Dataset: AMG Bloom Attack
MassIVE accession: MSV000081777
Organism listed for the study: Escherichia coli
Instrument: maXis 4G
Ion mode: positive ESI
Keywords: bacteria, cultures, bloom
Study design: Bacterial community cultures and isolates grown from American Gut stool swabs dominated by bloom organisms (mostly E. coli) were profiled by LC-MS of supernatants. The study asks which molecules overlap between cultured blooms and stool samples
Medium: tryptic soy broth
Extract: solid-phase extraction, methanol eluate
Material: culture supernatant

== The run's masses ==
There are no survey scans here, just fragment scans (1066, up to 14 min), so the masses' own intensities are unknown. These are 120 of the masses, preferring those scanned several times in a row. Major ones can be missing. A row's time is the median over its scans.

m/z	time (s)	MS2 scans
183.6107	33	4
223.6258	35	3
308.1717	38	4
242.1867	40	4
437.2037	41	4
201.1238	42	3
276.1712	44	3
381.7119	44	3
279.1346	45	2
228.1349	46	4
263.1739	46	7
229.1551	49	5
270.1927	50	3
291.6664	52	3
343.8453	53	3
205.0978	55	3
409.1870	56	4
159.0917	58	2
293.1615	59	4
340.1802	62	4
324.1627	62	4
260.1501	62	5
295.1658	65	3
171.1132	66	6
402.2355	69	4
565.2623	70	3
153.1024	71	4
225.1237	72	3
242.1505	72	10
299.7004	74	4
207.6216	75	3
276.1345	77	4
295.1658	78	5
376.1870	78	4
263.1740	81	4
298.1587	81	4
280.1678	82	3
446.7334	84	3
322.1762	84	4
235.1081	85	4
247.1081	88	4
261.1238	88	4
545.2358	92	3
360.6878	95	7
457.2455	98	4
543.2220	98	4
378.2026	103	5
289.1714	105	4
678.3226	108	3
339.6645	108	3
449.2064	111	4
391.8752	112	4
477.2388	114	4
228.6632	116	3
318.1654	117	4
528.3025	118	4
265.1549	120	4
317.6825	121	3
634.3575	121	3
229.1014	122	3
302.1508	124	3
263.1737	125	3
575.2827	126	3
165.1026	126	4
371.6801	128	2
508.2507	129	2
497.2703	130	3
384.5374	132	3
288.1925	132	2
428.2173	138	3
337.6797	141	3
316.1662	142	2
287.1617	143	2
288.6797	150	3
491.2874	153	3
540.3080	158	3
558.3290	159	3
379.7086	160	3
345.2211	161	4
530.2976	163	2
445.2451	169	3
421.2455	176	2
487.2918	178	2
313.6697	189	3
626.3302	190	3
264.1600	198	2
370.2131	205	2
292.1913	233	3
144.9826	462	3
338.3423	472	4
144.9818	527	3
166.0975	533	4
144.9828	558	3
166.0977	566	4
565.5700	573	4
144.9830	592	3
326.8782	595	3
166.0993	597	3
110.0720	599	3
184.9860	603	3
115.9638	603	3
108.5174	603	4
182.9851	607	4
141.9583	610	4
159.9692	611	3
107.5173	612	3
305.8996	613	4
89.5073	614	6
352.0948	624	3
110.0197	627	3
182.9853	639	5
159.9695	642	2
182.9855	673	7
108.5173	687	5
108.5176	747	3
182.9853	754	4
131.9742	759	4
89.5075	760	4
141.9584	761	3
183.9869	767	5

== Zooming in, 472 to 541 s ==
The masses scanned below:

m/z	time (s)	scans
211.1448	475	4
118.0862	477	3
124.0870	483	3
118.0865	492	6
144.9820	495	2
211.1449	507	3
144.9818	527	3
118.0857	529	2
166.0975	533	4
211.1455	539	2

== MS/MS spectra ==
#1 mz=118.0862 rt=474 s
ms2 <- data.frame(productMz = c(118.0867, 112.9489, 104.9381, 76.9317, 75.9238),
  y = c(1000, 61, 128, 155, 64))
Tentative composition C5H12NO2+.

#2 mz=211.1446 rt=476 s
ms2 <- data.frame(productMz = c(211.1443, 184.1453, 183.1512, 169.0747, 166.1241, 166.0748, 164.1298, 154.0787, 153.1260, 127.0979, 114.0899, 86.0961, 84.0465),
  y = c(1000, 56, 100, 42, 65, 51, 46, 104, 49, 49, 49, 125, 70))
Ion C11H19N2O2+, likely [M+H]+ of C11H18N2O2; structure open.

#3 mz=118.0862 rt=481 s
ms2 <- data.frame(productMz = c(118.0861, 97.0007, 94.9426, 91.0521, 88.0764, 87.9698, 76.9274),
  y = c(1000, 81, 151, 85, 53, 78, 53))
Tentative composition C5H12NO2+. A better scan would help confirm this.

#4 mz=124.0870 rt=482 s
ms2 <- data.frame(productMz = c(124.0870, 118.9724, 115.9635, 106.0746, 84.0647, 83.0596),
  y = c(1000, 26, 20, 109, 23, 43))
Tentative composition C6H10N3+.

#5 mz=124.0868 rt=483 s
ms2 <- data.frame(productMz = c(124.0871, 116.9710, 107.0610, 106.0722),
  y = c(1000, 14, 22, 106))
Ion C6H10N3+, likely [M+H]+ of C6H9N3; structure open.

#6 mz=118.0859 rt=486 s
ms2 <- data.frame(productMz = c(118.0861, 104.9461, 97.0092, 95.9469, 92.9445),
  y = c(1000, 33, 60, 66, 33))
Tentative composition C5H12NO2+.

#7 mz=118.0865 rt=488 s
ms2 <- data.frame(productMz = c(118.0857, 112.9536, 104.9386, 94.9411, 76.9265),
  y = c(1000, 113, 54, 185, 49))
Tentative composition C5H12NO2+. A better scan would help confirm this.

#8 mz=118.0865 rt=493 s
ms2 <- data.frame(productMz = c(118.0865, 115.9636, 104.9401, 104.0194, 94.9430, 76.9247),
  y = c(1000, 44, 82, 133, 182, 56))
Tentative composition C5H12NO2+.

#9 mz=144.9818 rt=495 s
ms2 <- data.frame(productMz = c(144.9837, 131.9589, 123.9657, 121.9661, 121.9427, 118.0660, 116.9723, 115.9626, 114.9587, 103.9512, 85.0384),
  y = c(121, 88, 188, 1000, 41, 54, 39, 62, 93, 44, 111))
Likely inorganic or metal-containing ion.

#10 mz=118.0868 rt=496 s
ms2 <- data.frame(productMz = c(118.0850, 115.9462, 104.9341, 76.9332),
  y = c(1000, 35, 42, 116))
Tentative composition C5H12NO2+.

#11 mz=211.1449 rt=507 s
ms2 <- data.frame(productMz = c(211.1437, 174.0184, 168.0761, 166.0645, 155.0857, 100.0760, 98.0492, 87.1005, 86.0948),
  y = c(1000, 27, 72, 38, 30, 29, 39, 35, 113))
Composition C11H19N2O2+; not identified further. A better scan would help confirm this.

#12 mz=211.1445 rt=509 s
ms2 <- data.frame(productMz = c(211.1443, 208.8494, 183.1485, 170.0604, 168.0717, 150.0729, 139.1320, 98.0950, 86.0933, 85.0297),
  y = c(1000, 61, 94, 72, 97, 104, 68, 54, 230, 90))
Tentative composition C11H19N2O2+. A better scan would help confirm this.

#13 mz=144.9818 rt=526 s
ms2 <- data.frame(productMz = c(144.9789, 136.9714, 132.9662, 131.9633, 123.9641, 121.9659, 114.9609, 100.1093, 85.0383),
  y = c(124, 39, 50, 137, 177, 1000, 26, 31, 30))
Likely inorganic or metal-containing ion.

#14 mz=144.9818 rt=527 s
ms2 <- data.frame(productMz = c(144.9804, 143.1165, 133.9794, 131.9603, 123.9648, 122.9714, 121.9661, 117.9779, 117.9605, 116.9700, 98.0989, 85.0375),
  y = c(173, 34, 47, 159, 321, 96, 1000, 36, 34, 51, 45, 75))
Likely inorganic or metal-containing ion.

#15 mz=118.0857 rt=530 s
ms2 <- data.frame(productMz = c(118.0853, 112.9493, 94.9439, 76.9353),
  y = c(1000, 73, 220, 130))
Composition C5H12NO2+; not identified further. A better scan would help confirm this.

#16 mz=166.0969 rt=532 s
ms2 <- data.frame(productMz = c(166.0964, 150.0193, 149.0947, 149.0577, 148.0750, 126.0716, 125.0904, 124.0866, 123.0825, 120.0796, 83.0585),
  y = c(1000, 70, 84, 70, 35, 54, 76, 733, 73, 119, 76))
Ion C8H12N3O+, likely [M+H]+ of C8H11N3O; structure open. A better scan would help confirm this.
Ranked candidates for C8H11N3O [M+H]+: N-(2,5-dimethylpyrimidin-4-yl)acetamide, CC(=O)Nc1nc(C)ncc1C (in silico) (7%); CC(=O)Nc1cnc(C)nc1C (in silico) (3%); CC(=O)Nc1nc(C)cnc1C (in silico) (3%); something else (87%)
Peak formulas, by exact mass: 83.0585: C4H7N2+ loss of C4H5NO; 124.0866: C6H10N3+ loss of C2H2O; 166.0964: precursor

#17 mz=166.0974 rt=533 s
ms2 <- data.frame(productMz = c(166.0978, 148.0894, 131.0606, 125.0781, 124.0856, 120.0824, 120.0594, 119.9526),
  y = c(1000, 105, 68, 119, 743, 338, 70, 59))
Ion C8H12N3O+, likely [M+H]+ of C8H11N3O; structure open. A better scan would help confirm this.
Peak formulas, by exact mass: 124.0856: C6H10N3+ loss of C2H2O; 131.0606: C8H7N2+ loss of H2O + NH3; 166.0978: precursor

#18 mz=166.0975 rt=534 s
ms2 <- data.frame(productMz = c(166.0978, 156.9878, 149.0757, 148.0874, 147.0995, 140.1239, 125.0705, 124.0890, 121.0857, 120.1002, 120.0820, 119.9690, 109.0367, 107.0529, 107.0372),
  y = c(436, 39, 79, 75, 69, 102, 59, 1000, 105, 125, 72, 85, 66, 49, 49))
Composition C8H12N3O+; not identified further. A better scan would help confirm this.

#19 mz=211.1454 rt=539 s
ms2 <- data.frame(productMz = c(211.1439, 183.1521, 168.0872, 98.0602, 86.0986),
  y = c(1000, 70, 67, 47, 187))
Ion C11H19N2O2+, likely [M+H]+ of C11H18N2O2; structure open.

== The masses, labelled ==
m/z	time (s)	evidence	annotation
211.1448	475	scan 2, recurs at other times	probably C11H18N2O2 [M+H]+ (perhaps background, or a peak's tail)
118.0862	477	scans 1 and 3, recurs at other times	tentatively C5H12NO2+ (perhaps background, or a peak's tail)
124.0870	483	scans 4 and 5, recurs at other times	probably C6H9N3 [M+H]+ (perhaps background, or a peak's tail)
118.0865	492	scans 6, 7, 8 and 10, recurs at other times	tentatively C5H12NO2+ (perhaps background, or a peak's tail)
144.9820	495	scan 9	probably an inorganic or metal-containing ion
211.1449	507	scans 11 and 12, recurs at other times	probably C11H19N2O2+ (perhaps background, or a peak's tail)
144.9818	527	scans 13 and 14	probably an inorganic or metal-containing ion
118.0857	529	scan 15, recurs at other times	probably C5H12NO2+ (perhaps background, or a peak's tail)
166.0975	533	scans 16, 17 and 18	probably C8H11N3O [M+H]+
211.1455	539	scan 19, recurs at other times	probably C11H18N2O2 [M+H]+ (perhaps background, or a peak's tail)